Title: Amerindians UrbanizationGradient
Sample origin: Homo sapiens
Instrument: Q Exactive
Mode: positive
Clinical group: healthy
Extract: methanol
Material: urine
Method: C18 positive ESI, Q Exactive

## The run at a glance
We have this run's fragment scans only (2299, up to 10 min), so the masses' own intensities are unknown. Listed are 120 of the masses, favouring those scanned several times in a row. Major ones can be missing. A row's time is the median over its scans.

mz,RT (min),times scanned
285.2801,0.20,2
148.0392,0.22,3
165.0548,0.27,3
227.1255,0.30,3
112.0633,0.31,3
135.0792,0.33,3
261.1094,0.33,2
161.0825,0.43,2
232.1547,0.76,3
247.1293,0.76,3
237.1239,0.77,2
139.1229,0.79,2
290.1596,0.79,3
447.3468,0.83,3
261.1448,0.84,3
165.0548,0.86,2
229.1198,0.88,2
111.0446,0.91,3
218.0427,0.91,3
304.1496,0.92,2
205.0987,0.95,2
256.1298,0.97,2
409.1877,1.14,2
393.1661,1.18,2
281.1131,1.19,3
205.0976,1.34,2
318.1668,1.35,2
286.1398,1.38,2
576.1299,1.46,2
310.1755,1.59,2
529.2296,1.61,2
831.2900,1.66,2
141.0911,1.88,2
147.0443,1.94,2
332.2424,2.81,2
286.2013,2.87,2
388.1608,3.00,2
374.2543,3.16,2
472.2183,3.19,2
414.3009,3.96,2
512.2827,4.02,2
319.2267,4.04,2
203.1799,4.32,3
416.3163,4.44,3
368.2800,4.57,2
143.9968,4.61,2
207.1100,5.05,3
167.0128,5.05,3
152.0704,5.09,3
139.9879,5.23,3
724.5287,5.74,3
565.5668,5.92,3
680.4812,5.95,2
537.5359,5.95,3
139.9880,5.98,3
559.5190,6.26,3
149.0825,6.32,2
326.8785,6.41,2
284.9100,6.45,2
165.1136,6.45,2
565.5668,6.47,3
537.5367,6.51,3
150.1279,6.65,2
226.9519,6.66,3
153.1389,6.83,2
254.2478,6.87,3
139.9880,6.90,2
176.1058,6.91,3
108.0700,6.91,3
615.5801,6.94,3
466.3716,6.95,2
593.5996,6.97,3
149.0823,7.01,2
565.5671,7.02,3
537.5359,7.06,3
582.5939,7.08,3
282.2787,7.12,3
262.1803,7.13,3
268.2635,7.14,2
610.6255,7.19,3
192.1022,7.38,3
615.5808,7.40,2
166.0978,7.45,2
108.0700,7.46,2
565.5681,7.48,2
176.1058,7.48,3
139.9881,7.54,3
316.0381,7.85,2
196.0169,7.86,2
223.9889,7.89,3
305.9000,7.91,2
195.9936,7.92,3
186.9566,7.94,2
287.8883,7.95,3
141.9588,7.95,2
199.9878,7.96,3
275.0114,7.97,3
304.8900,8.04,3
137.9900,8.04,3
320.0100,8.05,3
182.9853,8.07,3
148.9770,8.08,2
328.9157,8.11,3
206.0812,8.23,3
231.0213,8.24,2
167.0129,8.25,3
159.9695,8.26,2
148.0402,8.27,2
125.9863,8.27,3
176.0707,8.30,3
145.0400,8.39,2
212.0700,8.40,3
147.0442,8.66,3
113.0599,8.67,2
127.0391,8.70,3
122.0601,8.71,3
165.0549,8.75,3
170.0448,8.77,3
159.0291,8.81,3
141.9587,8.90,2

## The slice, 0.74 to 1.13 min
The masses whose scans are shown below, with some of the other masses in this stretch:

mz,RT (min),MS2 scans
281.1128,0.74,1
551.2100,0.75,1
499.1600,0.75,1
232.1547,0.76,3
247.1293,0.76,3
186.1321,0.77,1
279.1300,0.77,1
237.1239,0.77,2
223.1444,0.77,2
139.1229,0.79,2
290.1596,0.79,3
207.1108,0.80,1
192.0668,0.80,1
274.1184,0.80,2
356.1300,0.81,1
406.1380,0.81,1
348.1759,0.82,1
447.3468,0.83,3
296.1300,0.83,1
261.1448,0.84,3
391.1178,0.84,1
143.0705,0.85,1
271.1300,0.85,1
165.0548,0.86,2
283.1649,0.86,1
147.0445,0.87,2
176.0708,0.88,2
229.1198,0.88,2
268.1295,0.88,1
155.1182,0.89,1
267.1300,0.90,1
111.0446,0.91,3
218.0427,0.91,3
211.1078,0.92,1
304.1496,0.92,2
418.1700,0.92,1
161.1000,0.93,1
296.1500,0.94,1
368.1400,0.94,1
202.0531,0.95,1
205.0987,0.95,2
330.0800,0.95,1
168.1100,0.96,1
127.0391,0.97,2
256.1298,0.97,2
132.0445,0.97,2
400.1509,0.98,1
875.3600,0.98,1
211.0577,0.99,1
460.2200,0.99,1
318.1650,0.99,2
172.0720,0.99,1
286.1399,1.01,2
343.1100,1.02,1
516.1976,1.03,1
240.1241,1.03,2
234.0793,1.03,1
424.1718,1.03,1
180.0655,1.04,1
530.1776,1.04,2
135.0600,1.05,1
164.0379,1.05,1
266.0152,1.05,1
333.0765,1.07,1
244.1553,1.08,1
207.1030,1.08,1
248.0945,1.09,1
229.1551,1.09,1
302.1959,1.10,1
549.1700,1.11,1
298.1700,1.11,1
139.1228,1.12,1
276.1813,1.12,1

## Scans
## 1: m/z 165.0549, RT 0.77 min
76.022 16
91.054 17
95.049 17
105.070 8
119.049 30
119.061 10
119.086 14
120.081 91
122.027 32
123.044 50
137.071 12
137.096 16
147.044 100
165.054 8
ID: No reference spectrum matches. No formula scored well. Neutral losses: H2O to 147.044, C2H2O to 123.044, CH2O2 to 119.049, C2H2O3 to 91.054. By mass alone: 119.061 C7H7N2+, 105.070 C8H9+, 91.054 C7H7+. Often a marker: 91.054 (benzyl or tropylium); isomers are possible.

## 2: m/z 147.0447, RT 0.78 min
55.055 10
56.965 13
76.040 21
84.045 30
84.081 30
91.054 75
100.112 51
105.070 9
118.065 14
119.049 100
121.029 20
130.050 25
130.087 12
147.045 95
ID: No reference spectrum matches. No formula scored well. Neutral losses: CO to 119.049. By mass alone: 91.054 C7H7+, 84.081 C5H10N+, 84.045 C4H6NO+. Often a marker: 91.054 (benzyl or tropylium), 84.081 (lysine or pipecolate immonium), 84.045 (glutamate or glutamine fragment); isomers are possible.

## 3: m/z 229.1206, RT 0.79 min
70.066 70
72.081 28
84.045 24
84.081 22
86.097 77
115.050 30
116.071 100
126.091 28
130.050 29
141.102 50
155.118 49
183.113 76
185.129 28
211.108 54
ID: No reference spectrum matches. No formula scored well. By mass alone: 86.097 C5H12N+, 84.081 C5H10N+, 72.081 C4H10N+, 70.066 C4H8N+. Often a marker: 86.097 (leucine or isoleucine immonium), 84.081 (lysine or pipecolate immonium), 70.066 (proline immonium); isomers are possible.

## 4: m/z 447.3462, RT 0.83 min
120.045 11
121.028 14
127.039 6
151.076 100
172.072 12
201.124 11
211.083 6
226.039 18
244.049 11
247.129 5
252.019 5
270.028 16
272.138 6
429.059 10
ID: Ion formula probably C28H47O4+. A better scan would help confirm this.
Peaks: 151.076 C9H11O2+; 127.039 C6H7O3+; 121.028 C7H5O2+

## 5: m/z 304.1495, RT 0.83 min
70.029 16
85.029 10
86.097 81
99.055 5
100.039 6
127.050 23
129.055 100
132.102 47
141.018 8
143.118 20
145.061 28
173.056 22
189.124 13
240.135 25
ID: Likely formula C12H21N3O6 ([M+H]+, ion C12H22N3O6+). A better scan would help confirm this.
Peaks: 240.135 C11H18N3O3+ (loss of CH2O2 + H2O); 189.124 C8H17N2O3+; 173.056 C6H9N2O4+; 145.061 C5H9N2O3+; 143.118 C7H15N2O+; 141.018 C6H5O4+; 132.102 C6H14NO2+; 129.055 C6H9O3+; 127.050 C5H7N2O2+; 100.039 C4H6NO2+; 99.055 C4H7N2O+; 86.097 C5H12N+; 85.029 C4H5O2+; 70.029 C3H4NO+

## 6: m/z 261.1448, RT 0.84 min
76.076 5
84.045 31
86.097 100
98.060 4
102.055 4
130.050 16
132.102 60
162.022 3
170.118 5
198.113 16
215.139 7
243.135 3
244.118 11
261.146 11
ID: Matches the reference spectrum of gamma-Glutamylleucine. Formula C11H20N2O5, ion [M+H]+, structure CC(C)CC(N=C(O)CCC(N)C(=O)O)C(=O)O. No standard was run, so an isomer is possible. Compound class: Carboxylic acids and derivatives.
Peaks: 261.146 precursor; 244.118 C11H18NO5+ (loss of NH3); 243.135 C11H19N2O4+ (loss of H2O); 198.113 C10H16NO3+ (loss of CH5NO2); 170.118 C9H16NO2+ (loss of C2H5NO3); 132.102 C6H14NO2+; 130.050 C5H8NO3+; 102.055 C4H8NO2+; 86.097 C5H12N+; 84.045 C4H6NO+

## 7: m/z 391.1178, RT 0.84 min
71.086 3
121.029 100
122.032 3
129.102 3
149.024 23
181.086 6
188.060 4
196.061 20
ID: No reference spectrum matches. Candidate ion formulas, none certain: C15H23N2O8S+, score 0.11.

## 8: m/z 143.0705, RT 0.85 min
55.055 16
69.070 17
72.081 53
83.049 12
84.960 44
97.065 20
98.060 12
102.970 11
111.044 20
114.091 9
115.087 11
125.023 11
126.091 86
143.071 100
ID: Ion formula probably C7H11O3+. Much of the strong signal is not assigned to this ion.

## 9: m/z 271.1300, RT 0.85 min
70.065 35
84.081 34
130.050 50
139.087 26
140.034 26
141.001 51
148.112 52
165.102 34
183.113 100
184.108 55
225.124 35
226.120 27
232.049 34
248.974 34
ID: Likely formula C12H18N2O5 ([M+H]+, ion C12H19N2O5+). A better scan would help confirm this.
Peaks: 225.124 C11H17N2O3+ (loss of CH2O2); 183.113 C9H15N2O2+ (loss of C3H4O3); 165.102 C9H13N2O+; 148.112 C10H14N+; 140.034 C6H6NO3+; 139.087 C7H11N2O+; 130.050 C5H8NO3+; 84.081 C5H10N+; 70.065 C4H8N+

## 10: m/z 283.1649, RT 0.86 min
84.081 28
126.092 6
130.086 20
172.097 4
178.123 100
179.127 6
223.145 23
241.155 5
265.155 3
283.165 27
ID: Likely formula C14H22N2O4 ([M+H]+, ion C14H23N2O4+). Class: Carboxylic acids and derivatives.
Chance of each structure for C14H22N2O4 [M+H]+: 15% C#CCCCC(=O)NCCCCC(NC(C)=O)C(=O)O (in silico); 4% 2-acetamido-6-(4-ethenyl-2-oxopyrrolidin-1-yl)hexanoic acid, C=CC1CC(=O)N(CCCCC(NC(C)=O)C(=O)O)C1; 3% CC(=O)NC(CCCCN1CCC=C(C=O)C1)C(=O)O; 78% none of these
Peaks: 283.165 precursor; 241.155 C12H21N2O3+ (loss of C2H2O); 223.145 C12H19N2O2+ (loss of C2H4O2); 178.123 C11H16NO+; 130.086 C6H12NO2+; 126.092 C7H12NO+; 84.081 C5H10N+

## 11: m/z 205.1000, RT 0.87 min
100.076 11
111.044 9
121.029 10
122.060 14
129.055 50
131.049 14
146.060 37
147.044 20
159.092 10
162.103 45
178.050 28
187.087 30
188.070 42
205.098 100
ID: Likely formula C11H12N2O2 ([M+H]+, ion C11H13N2O2+).
Peaks: 205.098 precursor; 188.070 C11H10NO2+ (loss of NH3); 187.087 C11H11N2O+ (loss of H2O); 159.092 C10H11N2+ (loss of CH2O2); 147.044 C9H7O2+ (loss of C2H6N2); 146.060 C9H8NO+ (loss of C2H5NO); 131.049 C9H7O+ (loss of C2H6N2O); 122.060 C7H8NO+ (loss of C4H5NO); 121.029 C7H5O2+ (loss of C4H8N2); 111.044 C6H7O2+ (loss of C5H6N2); 100.076 C5H10NO+

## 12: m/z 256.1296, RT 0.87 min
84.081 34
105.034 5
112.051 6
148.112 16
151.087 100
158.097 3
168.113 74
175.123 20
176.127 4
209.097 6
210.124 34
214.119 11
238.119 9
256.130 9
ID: Likely formula C11H17N3O4 ([M+H]+, ion C11H18N3O4+). Class: Carboxylic acids and derivatives.
Chance of each structure for C11H17N3O4 [M+H]+: 20% CC(=O)NC(CCCCNC(=O)CC#N)C(=O)O (in silico); 3% [C-]#[N+]CC(=O)NCCCCC(NC(C)=O)C(=O)O (in silico); 77% none of these
Peaks: 256.130 precursor; 238.119 C11H16N3O3+ (loss of H2O); 214.119 C9H16N3O3+ (loss of C2H2O); 210.124 C10H16N3O2+ (loss of CH2O2); 168.113 C8H14N3O+ (loss of C3H4O3); 151.087 C8H11N2O+; 148.112 C10H14N+; 112.051 C4H6N3O+; 105.034 C7H5O+; 84.081 C5H10N+

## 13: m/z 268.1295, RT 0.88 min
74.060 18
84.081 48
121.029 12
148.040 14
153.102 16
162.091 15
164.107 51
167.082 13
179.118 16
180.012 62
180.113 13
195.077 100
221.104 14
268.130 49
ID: Ion formula probably C12H18N3O4+. Another ion of the same compound would help confirm this.
Peaks: 268.130 precursor; 195.077 C9H11N2O3+ (loss of C3H7NO); 180.113 C9H14N3O+ (loss of C3H4O3); 179.118 C10H15N2O+ (loss of C2H3NO3); 167.082 C8H11N2O2+; 164.107 C10H14NO+; 162.091 C10H12NO+; 153.102 C8H13N2O+; 148.040 C8H6NO2+; 121.029 C7H5O2+; 84.081 C5H10N+; 74.060 C3H8NO+

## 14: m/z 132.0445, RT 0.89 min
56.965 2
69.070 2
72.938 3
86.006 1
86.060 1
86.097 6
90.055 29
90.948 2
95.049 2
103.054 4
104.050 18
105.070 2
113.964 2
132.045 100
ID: The ion is C8H6NO+. Another ion of the same compound would help confirm this.

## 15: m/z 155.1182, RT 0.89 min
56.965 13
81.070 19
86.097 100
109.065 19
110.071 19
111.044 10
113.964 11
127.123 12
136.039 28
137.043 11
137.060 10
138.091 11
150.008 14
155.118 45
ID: Likely formula C8H14N2O ([M+H]+, ion C8H15N2O+).
Peaks: 155.118 precursor; 138.091 C8H12NO+ (loss of NH3); 127.123 C7H15N2+ (loss of CO); 109.065 C7H9O+ (loss of CH6N2); 86.097 C5H12N+ (loss of C3H3NO); 81.070 C6H9+ (loss of C2H6N2O)

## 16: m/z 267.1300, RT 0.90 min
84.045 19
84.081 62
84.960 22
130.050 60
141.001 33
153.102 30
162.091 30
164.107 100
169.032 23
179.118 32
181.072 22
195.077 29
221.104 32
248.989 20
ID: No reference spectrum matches. No formula scored well. By mass alone: 130.050 C5H8NO3+, 84.081 C5H10N+, 84.045 C4H6NO+. Often a marker: 84.081 (lysine or pipecolate immonium), 84.045 (glutamate or glutamine fragment); isomers are possible.

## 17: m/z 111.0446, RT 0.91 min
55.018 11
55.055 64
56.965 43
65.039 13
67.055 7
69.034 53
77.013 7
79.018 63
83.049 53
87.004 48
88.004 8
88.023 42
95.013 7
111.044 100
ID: The ion is C6H7O2+.
Chance of each structure for C6H6O2 [M+H]+: 23% methyl pent-4-en-2-ynoate, C=CC#CC(=O)OC; 77% none of these
Peaks: 111.044 precursor; 95.013 C5H3O2+ (loss of CH4); 83.049 C5H7O+ (loss of CO); 79.018 C5H3O+ (loss of CH4O); 69.034 C4H5O+ (loss of C2H2O); 67.055 C5H7+ (loss of CO2); 65.039 C5H5+ (loss of CH2O2); 55.055 C4H7+ (loss of C2O2); 55.018 C3H3O+ (loss of C3H4O)

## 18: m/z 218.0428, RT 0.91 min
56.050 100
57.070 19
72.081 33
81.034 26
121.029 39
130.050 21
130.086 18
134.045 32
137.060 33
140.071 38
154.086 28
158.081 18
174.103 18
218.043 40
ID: The ion is C9H9NNaO4+. Another ion of the same compound would help confirm this.

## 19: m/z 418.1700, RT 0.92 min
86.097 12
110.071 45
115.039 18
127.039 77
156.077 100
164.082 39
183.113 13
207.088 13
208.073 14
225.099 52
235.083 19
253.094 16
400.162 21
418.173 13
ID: Tentatively NC(CC(=O)O)C(=O)NC(Cc1cnc[nH]1)C(=O)NC(Cc1ccccc1)C(=O)O or a related isomer (C19H23N5O6, [M+H]+).
Chance of each structure for C19H23N5O6 [M+H]+: 26% NC(CC(=O)O)C(=O)NC(Cc1cnc[nH]1)C(=O)NC(Cc1ccccc1)C(=O)O; 74% none of these
Peaks: 418.173 precursor; 400.162 C19H22N5O5+ (loss of H2O); 253.094 C10H13N4O4+; 235.083 C10H11N4O3+; 225.099 C9H13N4O3+; 208.073 C9H10N3O3+; 183.113 C9H15N2O2+; 164.082 C8H10N3O+; 156.077 C6H10N3O2+; 127.039 C6H7O3+; 115.039 C5H7O3+; 110.071 C5H8N3+; 86.097 C5H12N+

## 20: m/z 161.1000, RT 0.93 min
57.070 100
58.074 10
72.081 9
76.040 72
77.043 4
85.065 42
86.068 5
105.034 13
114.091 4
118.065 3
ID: Likely formula C7H13NO3 ([M+H]+, ion C7H14NO3+). Class: Carboxylic acids and derivatives. The selected precursor is its M+1 isotope peak.

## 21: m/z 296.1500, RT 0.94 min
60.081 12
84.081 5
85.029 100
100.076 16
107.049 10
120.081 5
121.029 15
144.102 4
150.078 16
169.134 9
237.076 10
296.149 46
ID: Likely formula C15H21NO5 ([M+H]+, ion C15H22NO5+).
Chance of each structure for C15H21NO5 [M+H]+: 26% 4-hydroxyphenylacetoylcarnitine, C[N+](C)(C)CC(CC(=O)[O-])OC(=O)Cc1ccc(O)cc1; 74% none of these
Peaks: 296.149 precursor; 237.076 C12H13O5+ (loss of C3H9N); 144.102 C7H14NO2+; 121.029 C7H5O2+; 120.081 C8H10N+; 107.049 C7H7O+; 100.076 C5H10NO+; 85.029 C4H5O2+; 84.081 C5H10N+; 60.081 C3H10N+

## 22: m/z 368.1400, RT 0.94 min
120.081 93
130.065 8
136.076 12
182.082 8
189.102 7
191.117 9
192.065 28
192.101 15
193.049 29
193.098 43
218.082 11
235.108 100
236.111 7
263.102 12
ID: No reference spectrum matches. No formula scored well. By mass alone: 130.065 C9H8N+, 120.081 C8H10N+. Often a marker: 120.081 (phenylalanine immonium); isomers are possible.

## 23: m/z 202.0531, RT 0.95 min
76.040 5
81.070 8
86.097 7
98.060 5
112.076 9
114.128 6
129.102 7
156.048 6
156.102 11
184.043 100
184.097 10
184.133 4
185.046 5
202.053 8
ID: Likely formula C8H11NO3S ([M+H]+, ion C8H12NO3S+).
Peaks: 202.053 precursor; 184.043 C8H10NO2S+ (loss of H2O); 156.048 C7H10NOS+ (loss of CH2O2); 112.076 C6H10NO+ (loss of C2H2O2S); 98.060 C5H8NO+; 86.097 C5H12N+; 81.070 C6H9+; 76.040 C2H6NO2+

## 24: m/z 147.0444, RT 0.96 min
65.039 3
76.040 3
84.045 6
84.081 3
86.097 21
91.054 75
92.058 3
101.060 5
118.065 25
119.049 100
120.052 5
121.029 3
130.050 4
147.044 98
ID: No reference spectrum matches. No formula scored well. Neutral losses: CO to 119.049. By mass alone: 91.054 C7H7+, 84.045 C4H6NO+. Often a marker: 91.054 (benzyl or tropylium); isomers are possible.

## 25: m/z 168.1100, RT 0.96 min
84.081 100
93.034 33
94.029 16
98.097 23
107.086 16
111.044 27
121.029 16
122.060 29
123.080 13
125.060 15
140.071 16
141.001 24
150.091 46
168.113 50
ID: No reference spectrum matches. No formula scored well. By mass alone: 98.097 C6H12N+, 84.081 C5H10N+. Often a marker: 84.081 (lysine or pipecolate immonium); isomers are possible.

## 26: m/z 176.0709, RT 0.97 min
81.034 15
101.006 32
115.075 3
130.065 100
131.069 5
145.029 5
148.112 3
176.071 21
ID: Likely formula C10H9NO2 ([M+H]+, ion C10H10NO2+). Class: Indoles and derivatives.
Chance of each structure for C10H9NO2 [M+H]+: 38% Indole-3-acetic acid, O=C(O)Cc1c[nH]c2ccccc12; 4% 1H-indol-3-ylmethyl formate, O=COCc1c[nH]c2ccccc12; 58% none of these
Peaks: 176.071 precursor; 145.029 C9H5O2+ (loss of CH5N); 130.065 C9H8N+ (loss of CH2O2); 81.034 C5H5O+ (loss of C5H5NO)

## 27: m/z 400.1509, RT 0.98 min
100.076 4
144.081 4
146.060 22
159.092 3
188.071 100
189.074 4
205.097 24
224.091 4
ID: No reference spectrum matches. Candidate ion formulas, none certain: C20H22N3O6+, score 0.68. Top candidate: [M+H]+ of C20H21N3O6. If C20H22N3O6+: peaks explained: 205.097 C11H13N2O2+, 188.071 C11H10NO2+, 146.060 C9H8NO+, 144.081 C10H10N+, 100.076 C5H10NO+.

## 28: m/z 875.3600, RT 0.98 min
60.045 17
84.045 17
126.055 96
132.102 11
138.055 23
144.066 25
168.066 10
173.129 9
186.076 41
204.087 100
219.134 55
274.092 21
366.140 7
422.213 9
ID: Ion formula probably C34H59N4O22+.
Peaks: 366.140 C14H24NO10+; 274.092 C11H16NO7+; 219.134 C9H19N2O4+; 204.087 C8H14NO5+; 186.076 C8H12NO4+; 173.129 C8H17N2O2+; 168.066 C8H10NO3+; 144.066 C6H10NO3+; 138.055 C7H8NO2+; 132.102 C6H14NO2+; 126.055 C6H8NO2+; 84.045 C4H6NO+; 60.045 C2H6NO+

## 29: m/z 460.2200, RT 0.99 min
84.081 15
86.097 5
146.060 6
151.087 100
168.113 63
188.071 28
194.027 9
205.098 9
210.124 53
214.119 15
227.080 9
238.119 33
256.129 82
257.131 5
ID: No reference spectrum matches. No formula scored well. By mass alone: 86.097 C5H12N+, 84.081 C5H10N+.

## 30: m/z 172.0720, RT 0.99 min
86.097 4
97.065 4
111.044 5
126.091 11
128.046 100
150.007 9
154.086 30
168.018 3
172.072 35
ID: [M+H]+ of C6H9N3O3; probably Metronidazole, Cc1ncc([N+](=O)[O-])n1CCO or a near isomer.
Chance of each structure for C6H9N3O3 [M+H]+: 50% Metronidazole, Cc1ncc([N+](=O)[O-])n1CCO; 50% none of these
Peaks: 172.072 precursor; 128.046 C4H6N3O2+ (loss of C2H4O)

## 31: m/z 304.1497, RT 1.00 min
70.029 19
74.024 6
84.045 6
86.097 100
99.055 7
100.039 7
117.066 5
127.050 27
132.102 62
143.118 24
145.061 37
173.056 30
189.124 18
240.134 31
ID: Likely formula C12H21N3O6 ([M+H]+, ion C12H22N3O6+). Class: Polypeptides.
Chance of each structure for C12H21N3O6 [M+H]+: 17% Asp-Gly-Leu, CC(C)CC(NC(=O)CNC(=O)C(N)CC(=O)O)C(=O)O; 9% Asp-Gly-Ile, CCC(C)C(NC(=O)CNC(=O)C(N)CC(=O)O)C(=O)O; 74% none of these
Peaks: 240.134 C11H18N3O3+ (loss of CH2O2 + H2O); 189.124 C8H17N2O3+; 173.056 C6H9N2O4+; 145.061 C5H9N2O3+; 143.118 C7H15N2O+; 132.102 C6H14NO2+; 127.050 C5H7N2O2+; 117.066 C4H9N2O2+; 100.039 C4H6NO2+; 99.055 C4H7N2O+; 86.097 C5H12N+; 84.045 C4H6NO+; 74.024 C2H4NO2+; 70.029 C3H4NO+

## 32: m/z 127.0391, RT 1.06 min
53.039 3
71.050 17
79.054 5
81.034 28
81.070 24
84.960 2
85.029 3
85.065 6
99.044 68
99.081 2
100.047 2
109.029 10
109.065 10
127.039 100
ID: The ion is C6H7O3+.
Peaks: 127.039 precursor; 109.029 C6H5O2+ (loss of H2O); 99.044 C5H7O2+ (loss of CO); 81.034 C5H5O+ (loss of CH2O2); 71.050 C4H7O+ (loss of C2O2); 53.039 C4H5+ (loss of C2H2O3)

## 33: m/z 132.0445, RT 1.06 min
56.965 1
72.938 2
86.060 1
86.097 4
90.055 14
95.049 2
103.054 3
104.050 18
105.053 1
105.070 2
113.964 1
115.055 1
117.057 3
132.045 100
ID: The ion is C8H6NO+. Another ion of the same compound would help confirm this.

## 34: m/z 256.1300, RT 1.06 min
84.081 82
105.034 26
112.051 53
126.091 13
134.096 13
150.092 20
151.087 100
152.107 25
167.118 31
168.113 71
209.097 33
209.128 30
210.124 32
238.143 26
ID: Likely formula C11H17N3O4 ([M+H]+, ion C11H18N3O4+).
Chance of each structure for C11H17N3O4 [M+H]+: 21% CC(=O)NC(CCCCNC(=O)CC#N)C(=O)O (in silico); 79% none of these
Peaks: 210.124 C10H16N3O2+ (loss of CH2O2); 168.113 C8H14N3O+ (loss of C3H4O3); 167.118 C9H15N2O+ (loss of C2H3NO3); 152.107 C9H14NO+; 151.087 C8H11N2O+; 150.092 C9H12NO+; 134.096 C9H12N+; 126.091 C7H12NO+; 112.051 C4H6N3O+; 105.034 C7H5O+; 84.081 C5H10N+

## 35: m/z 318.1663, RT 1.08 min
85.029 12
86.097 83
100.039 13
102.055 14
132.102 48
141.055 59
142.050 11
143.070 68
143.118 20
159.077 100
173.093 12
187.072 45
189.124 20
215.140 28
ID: Likely formula C13H23N3O6 ([M+H]+, ion C13H24N3O6+).
Peaks: 215.140 C10H19N2O3+; 189.124 C8H17N2O3+; 187.072 C7H11N2O4+; 173.093 C7H13N2O3+; 159.077 C6H11N2O3+; 143.118 C7H15N2O+; 143.070 C7H11O3+; 142.050 C6H8NO3+; 141.055 C7H9O3+; 132.102 C6H14NO2+; 102.055 C4H8NO2+; 100.039 C4H6NO2+; 86.097 C5H12N+; 85.029 C4H5O2+

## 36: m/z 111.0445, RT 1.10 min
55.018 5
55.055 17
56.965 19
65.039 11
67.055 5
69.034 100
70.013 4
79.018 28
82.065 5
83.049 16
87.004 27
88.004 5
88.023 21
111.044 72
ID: The ion is C6H7O2+. Possibly formed in the source.
Peaks: 111.044 precursor; 83.049 C5H7O+ (loss of CO); 79.018 C5H3O+ (loss of CH4O); 69.034 C4H5O+ (loss of C2H2O); 67.055 C5H7+ (loss of CO2); 65.039 C5H5+ (loss of CH2O2); 55.055 C4H7+ (loss of C2O2); 55.018 C3H3O+ (loss of C3H4O)

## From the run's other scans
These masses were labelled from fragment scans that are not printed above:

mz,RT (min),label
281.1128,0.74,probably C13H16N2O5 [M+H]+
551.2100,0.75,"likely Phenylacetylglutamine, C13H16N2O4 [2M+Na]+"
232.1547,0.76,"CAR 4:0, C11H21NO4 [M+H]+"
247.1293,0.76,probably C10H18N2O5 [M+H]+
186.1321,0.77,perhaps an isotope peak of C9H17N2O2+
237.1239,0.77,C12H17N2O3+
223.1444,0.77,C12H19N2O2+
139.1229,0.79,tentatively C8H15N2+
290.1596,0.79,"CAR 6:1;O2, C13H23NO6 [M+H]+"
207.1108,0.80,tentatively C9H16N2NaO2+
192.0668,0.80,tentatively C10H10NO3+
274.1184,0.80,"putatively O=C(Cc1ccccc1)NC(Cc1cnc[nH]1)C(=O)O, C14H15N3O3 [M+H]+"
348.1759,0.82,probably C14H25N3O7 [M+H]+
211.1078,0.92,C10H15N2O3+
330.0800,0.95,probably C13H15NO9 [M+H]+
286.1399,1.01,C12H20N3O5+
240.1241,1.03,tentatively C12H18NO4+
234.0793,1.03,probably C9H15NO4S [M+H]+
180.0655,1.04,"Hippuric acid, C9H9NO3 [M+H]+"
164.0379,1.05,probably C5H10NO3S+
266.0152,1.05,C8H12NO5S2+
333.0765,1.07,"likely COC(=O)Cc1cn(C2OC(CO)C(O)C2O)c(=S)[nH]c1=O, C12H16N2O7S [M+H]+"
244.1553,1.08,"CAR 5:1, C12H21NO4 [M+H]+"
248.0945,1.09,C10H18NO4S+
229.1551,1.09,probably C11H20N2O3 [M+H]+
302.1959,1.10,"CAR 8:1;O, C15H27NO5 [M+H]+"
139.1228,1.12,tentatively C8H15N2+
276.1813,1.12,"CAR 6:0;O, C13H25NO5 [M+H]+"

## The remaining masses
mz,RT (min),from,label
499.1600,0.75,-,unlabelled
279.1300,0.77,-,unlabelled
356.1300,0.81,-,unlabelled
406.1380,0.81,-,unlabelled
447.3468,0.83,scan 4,tentatively C28H47O4+
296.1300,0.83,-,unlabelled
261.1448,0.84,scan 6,"putatively gamma-Glutamylleucine or an isomer, C11H20N2O5 [M+H]+"
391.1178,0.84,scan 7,unlabelled
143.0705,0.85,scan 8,tentatively C7H11O3+ (the spectrum may be mixed)
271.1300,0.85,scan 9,probably C12H18N2O5 [M+H]+
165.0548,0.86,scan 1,unlabelled
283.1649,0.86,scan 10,probably C14H22N2O4 [M+H]+
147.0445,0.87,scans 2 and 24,unlabelled
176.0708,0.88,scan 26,probably C10H9NO2 [M+H]+
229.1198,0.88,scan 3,unlabelled
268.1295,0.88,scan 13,tentatively C12H18N3O4+
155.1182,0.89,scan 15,probably C8H14N2O [M+H]+
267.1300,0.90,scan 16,unlabelled
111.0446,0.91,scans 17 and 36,C6H7O2+
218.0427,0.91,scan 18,probably C9H9NNaO4+
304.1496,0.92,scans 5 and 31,probably C12H21N3O6 [M+H]+
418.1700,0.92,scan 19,"tentatively NC(CC(=O)O)C(=O)NC(Cc1cnc[nH]1)C(=O)NC(Cc1ccccc1)C(=O)O or an isomer, C19H23N5O6 [M+H]+"
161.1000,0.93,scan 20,perhaps an isotope peak of C7H14NO3+
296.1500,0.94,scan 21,probably C15H21NO5 [M+H]+
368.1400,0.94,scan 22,unlabelled
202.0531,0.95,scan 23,probably C8H11NO3S [M+H]+
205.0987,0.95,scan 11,probably C11H12N2O2 [M+H]+
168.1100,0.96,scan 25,unlabelled
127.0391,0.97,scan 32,C6H7O3+
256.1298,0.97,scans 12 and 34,probably C11H17N3O4 [M+H]+
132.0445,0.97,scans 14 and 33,probably C8H6NO+
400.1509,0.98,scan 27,unlabelled
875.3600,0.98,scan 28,tentatively C34H59N4O22+
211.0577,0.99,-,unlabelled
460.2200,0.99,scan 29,unlabelled
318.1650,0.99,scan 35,probably C13H23N3O6 [M+H]+
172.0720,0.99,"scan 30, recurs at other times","likely Metronidazole or an isomer, C6H9N3O3 [M+H]+ (perhaps background, or a peak's tail)"
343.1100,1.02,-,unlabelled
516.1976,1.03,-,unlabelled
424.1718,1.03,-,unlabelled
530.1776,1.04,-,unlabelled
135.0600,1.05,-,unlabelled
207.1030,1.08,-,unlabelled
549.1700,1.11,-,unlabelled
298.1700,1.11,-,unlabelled